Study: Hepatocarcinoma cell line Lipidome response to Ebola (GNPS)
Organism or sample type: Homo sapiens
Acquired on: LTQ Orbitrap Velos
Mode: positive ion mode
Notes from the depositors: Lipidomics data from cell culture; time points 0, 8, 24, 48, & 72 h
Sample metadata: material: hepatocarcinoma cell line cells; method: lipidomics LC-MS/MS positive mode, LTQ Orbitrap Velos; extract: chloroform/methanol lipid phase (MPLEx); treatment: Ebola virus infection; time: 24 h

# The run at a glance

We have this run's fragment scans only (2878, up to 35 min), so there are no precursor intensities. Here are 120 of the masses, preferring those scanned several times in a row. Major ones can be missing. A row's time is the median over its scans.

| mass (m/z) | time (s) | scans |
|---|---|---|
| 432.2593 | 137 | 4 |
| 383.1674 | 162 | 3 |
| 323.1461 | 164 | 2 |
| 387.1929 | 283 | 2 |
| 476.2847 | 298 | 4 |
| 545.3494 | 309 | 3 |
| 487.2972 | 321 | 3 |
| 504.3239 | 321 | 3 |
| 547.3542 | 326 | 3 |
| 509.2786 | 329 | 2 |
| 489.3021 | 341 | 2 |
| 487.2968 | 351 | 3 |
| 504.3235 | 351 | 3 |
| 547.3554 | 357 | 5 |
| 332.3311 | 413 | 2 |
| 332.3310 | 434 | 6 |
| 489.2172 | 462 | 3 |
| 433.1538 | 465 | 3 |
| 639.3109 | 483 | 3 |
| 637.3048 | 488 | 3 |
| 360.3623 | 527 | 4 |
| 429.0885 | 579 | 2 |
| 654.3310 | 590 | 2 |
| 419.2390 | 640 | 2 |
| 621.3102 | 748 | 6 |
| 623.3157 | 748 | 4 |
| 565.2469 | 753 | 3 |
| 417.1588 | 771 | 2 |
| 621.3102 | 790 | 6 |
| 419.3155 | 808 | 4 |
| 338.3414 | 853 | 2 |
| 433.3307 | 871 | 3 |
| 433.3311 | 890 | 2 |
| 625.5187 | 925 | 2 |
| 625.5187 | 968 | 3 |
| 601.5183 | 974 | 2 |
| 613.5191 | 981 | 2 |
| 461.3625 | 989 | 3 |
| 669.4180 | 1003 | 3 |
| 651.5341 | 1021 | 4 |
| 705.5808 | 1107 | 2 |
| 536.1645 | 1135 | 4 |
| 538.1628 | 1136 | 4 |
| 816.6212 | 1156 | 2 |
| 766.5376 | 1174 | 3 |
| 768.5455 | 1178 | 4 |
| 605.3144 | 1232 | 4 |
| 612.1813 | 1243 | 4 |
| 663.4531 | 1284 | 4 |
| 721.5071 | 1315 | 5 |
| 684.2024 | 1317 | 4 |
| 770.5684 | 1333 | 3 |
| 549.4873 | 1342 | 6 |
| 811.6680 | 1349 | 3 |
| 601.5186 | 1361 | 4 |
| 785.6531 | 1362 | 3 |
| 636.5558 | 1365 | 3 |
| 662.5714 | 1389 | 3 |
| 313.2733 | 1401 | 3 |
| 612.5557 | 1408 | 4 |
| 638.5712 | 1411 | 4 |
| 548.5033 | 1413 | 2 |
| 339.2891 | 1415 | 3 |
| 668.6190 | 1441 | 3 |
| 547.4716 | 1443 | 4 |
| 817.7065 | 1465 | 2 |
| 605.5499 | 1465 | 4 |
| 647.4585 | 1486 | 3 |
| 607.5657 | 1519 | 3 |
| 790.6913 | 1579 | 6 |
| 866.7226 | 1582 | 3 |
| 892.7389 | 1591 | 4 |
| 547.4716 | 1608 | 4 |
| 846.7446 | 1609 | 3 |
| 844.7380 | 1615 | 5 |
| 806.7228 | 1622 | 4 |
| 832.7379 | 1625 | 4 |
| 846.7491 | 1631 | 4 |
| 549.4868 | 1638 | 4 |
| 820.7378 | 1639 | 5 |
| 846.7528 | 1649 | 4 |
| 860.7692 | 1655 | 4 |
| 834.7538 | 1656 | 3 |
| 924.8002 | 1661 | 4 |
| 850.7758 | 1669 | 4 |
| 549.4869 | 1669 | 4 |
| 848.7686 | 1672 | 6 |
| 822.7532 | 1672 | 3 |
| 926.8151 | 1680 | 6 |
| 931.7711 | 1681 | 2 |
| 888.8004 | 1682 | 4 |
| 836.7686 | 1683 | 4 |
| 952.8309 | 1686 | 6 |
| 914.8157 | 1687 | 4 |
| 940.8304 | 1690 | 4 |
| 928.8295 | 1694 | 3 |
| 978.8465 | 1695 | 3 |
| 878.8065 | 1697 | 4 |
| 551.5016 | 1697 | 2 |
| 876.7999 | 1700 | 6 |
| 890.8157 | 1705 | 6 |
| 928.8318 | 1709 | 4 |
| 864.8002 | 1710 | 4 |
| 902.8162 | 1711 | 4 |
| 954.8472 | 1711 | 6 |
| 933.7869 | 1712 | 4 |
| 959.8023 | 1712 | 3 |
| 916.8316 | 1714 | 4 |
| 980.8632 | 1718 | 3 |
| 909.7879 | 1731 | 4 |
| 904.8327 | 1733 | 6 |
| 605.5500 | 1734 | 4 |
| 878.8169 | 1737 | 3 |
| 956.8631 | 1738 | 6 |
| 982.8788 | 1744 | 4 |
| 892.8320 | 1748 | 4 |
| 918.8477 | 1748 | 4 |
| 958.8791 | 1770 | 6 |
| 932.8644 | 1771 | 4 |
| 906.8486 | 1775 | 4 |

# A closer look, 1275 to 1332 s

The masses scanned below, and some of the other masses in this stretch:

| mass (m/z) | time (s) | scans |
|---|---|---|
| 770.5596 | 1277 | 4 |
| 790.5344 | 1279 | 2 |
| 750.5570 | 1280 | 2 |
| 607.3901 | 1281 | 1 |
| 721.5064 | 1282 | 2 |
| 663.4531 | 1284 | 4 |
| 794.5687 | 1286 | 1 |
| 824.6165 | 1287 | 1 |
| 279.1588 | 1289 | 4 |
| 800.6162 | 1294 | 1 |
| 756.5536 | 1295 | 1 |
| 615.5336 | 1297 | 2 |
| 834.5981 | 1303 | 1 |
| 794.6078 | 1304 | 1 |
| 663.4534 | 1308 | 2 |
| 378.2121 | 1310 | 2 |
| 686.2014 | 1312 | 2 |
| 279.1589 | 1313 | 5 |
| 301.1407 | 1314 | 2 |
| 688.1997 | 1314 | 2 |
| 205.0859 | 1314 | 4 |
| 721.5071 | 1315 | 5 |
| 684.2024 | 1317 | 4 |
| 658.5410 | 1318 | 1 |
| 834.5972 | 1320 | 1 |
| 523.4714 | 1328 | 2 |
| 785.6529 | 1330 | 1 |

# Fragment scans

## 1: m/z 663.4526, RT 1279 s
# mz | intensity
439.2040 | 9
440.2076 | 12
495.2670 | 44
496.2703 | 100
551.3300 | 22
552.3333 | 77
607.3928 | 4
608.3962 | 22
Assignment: [M+H]+ of C42H63O4P, probably Tris(2,4-di-tert-butylphenyl)phosphate, CC(C)(C)c1ccc(OP(=O)(Oc2ccc(C(C)(C)C)cc2C(C)(C)C)Oc2ccc(C(C)(C)C)cc2C(C)(C)C)c(C(C)(C)C)c1.

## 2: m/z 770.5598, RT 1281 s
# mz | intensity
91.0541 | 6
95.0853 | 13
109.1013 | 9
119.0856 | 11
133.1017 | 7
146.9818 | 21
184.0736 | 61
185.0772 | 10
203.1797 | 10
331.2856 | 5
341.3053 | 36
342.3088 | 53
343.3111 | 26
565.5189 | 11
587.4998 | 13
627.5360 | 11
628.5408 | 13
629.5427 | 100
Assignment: Neutral losses: C2H8NO4P to 629.5427. Small ions: 133.1017 C10H13+, 119.0856 C9H11+, 109.1013 C8H13+, 95.0853 C7H11+, 91.0541 C7H7+.

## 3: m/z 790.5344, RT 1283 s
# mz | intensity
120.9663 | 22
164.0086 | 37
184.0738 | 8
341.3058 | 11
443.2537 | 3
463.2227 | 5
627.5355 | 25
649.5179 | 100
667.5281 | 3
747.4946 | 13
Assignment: Best ion formula, uncertain: C43H78NNaO8P+. Likely class: Glycerophospholipids.
Peak formulas, by exact mass: 747.4946: C41H73NaO8P+ loss of C2H5N; 463.2227: C23H37NaO6P+; 341.3058: C21H41O3+; 164.0086: C2H8NNaO4P+

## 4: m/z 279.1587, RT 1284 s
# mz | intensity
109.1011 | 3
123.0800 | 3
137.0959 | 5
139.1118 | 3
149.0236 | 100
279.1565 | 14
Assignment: Tentatively Dibutyl phthalate, CCCCOC(=O)c1ccccc1C(=O)OCCCC or a related isomer (C16H22O4, [M+H]+). Likely class: Benzene and substituted derivatives.
Peak formulas, by exact mass: 279.1565: C16H23O4+ (precursor); 149.0236: C8H5O3+; 137.0959: C9H13O+

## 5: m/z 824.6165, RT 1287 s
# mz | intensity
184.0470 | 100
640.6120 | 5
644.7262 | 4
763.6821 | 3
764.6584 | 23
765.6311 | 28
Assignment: Best ion formula, uncertain: C47H87NO8P+. A better scan would help confirm this.

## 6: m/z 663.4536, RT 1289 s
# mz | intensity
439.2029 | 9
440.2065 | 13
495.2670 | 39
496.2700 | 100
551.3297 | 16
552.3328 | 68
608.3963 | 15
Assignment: [M+H]+ of C42H63O4P, probably Tris(2,4-di-tert-butylphenyl)phosphate, CC(C)(C)c1ccc(OP(=O)(Oc2ccc(C(C)(C)C)cc2C(C)(C)C)Oc2ccc(C(C)(C)C)cc2C(C)(C)C)c(C(C)(C)C)c1.

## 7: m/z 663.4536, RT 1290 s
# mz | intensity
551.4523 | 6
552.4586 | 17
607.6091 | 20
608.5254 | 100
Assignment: The ion is C42H64O4P+. A better scan would help confirm this. Much of the strong signal is not assigned to this ion.

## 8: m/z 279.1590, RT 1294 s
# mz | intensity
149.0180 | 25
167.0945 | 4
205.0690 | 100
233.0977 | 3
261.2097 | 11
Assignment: Best ion formula, uncertain: C16H23O4+. A better scan would help confirm this. Much of the strong signal is not assigned to this ion.

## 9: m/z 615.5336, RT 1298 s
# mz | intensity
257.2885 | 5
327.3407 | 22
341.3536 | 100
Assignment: Best ion formula, uncertain: C40H71O4+. A better scan would help confirm this. Much of the strong signal is not assigned to this ion.

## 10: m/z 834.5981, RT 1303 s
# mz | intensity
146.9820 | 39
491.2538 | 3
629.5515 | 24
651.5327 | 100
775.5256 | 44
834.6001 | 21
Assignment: Best ion formula, uncertain: C46H86NNaO8P+. Likely class: Glycerophospholipids.
Peak formulas, by exact mass: 834.6001: C46H86NNaO8P+ (precursor); 775.5256: C43H77NaO8P+ loss of C3H9N; 629.5515: C41H73O4+; 146.9820: C2H5NaO4P+

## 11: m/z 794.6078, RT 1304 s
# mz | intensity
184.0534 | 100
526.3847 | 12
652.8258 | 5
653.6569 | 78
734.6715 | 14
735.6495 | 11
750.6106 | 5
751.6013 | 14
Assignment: Best ion formula, uncertain: C46H85NO7P+. A better scan would help confirm this.

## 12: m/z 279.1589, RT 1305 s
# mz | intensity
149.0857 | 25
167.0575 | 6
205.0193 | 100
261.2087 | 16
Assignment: The ion is C16H23O4+. A better scan would help confirm this. Much of the strong signal is not assigned to this ion.

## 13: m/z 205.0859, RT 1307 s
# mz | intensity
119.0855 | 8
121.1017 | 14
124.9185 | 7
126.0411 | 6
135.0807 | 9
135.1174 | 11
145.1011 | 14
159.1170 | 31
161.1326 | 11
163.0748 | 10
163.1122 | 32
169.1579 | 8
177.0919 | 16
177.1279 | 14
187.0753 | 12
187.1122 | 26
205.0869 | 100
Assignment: Best ion formula, uncertain: C12H13O3+.

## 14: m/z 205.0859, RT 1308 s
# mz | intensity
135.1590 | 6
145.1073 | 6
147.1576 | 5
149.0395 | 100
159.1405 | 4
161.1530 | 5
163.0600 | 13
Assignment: Likely formula C12H12O3 ([M+H]+, ion C12H13O3+).

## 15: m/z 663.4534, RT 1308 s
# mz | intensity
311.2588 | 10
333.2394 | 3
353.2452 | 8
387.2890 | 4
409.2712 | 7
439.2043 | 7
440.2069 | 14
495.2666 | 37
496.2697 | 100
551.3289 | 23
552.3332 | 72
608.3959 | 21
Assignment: [M+H]+ of C42H63O4P, probably Tris(2,4-di-tert-butylphenyl)phosphate, CC(C)(C)c1ccc(OP(=O)(Oc2ccc(C(C)(C)C)cc2C(C)(C)C)Oc2ccc(C(C)(C)C)cc2C(C)(C)C)c(C(C)(C)C)c1.

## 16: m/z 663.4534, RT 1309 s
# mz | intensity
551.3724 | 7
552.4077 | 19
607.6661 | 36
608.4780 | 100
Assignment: The ion is C42H64O4P+. A better scan would help confirm this.

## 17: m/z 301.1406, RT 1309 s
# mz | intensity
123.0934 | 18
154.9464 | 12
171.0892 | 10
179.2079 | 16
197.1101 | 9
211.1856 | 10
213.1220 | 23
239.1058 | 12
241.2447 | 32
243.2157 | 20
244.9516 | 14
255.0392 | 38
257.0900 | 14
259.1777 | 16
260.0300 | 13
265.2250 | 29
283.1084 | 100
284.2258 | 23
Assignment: The ion is C16H22NaO4+. This ion alone may not settle the call. Much of the strong signal is not assigned to this ion.

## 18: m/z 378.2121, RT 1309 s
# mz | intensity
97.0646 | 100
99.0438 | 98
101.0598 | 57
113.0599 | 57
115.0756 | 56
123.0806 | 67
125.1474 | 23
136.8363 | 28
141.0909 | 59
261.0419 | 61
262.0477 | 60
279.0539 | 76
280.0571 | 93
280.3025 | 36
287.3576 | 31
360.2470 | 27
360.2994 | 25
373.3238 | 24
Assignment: Small ions: 123.0806 C8H11O+, 115.0756 C6H11O2+, 113.0599 C6H9O2+, 101.0598 C5H9O2+.

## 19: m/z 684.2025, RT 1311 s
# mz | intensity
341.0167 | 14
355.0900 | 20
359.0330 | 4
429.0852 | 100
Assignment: Reads as siloxane background ion.

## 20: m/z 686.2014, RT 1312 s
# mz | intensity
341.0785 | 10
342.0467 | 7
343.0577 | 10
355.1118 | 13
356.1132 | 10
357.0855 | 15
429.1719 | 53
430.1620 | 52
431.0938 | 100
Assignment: Reads as siloxane background ion. A better scan would help confirm this.

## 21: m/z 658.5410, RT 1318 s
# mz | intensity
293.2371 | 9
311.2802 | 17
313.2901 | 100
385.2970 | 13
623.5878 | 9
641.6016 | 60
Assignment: Best ion formula, uncertain: C41H72NO5+.
Peak formulas, by exact mass: 385.2970: C25H39NO2+•; 313.2901: C23H37+

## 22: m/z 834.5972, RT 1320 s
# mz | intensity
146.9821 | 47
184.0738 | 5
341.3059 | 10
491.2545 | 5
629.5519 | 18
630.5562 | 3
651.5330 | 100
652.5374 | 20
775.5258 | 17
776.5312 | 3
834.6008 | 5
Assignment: Best ion formula, uncertain: C46H86NNaO8P+. Likely class: Glycerophospholipids.
Peak formulas, by exact mass: 834.6008: C46H86NNaO8P+ (precursor); 775.5258: C43H77NaO8P+ loss of C3H9N; 629.5519: C41H73O4+; 491.2545: C25H41NaO6P+; 341.3059: C21H41O3+; 146.9821: C2H5NaO4P+

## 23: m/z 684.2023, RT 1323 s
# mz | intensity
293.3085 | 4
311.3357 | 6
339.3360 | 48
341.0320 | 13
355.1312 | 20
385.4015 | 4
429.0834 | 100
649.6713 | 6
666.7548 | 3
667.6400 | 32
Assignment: Reads as siloxane background ion. A better scan would help confirm this.

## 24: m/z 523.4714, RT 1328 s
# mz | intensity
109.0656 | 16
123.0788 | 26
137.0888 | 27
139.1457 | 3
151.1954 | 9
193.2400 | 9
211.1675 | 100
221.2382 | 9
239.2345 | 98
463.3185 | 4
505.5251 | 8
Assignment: The ion is C33H63O4+. A better scan would help confirm this.

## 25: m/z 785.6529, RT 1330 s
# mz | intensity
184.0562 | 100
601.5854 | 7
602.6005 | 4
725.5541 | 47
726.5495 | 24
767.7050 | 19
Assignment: The ion is C45H90N2O6P+. A better scan would help confirm this. Much of the strong signal is not assigned to this ion.

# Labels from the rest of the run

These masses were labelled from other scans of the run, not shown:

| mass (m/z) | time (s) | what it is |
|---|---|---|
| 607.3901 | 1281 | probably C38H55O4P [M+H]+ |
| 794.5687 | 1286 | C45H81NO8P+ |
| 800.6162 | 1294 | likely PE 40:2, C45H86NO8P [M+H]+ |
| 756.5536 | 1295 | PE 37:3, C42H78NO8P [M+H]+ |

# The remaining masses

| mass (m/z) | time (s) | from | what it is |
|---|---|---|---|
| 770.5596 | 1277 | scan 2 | no label |
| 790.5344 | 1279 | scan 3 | tentatively C43H78NNaO8P+ |
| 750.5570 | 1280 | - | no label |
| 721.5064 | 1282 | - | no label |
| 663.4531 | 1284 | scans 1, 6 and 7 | likely Tris(2,4-di-tert-butylphenyl)phosphate, C42H63O4P [M+H]+, usually a lab contaminant |
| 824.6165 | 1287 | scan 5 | tentatively C47H87NO8P+ |
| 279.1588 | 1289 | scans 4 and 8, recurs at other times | tentatively Dibutyl phthalate or an isomer, C16H22O4 [M+H]+, usually a lab contaminant (perhaps background, or a peak's tail) |
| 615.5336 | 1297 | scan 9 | tentatively C40H71O4+ (the spectrum may be mixed) |
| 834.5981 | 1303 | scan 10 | tentatively C46H86NNaO8P+ |
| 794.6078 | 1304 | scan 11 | tentatively C46H85NO7P+ |
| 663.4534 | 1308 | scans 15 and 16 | likely Tris(2,4-di-tert-butylphenyl)phosphate, C42H63O4P [M+H]+, usually a lab contaminant |
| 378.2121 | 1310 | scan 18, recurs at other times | no label (perhaps background, or a peak's tail) |
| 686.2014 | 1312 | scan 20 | probably a siloxane background ion |
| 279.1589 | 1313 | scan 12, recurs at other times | probably C16H23O4+ (the spectrum may be mixed) (perhaps background, or a peak's tail) |
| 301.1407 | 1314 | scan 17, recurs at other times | probably C16H22NaO4+ (the spectrum may be mixed) (perhaps background, or a peak's tail) |
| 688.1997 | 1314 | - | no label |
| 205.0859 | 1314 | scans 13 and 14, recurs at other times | probably C12H12O3 [M+H]+ (perhaps background, or a peak's tail) |
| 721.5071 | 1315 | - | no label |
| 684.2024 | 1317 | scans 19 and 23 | probably a siloxane background ion |
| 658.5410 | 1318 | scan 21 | tentatively C41H72NO5+ |
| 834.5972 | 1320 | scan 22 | tentatively C46H86NNaO8P+ |
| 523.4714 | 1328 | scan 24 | probably C33H63O4+ |
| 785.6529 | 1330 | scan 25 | probably C45H90N2O6P+ (the spectrum may be mixed) |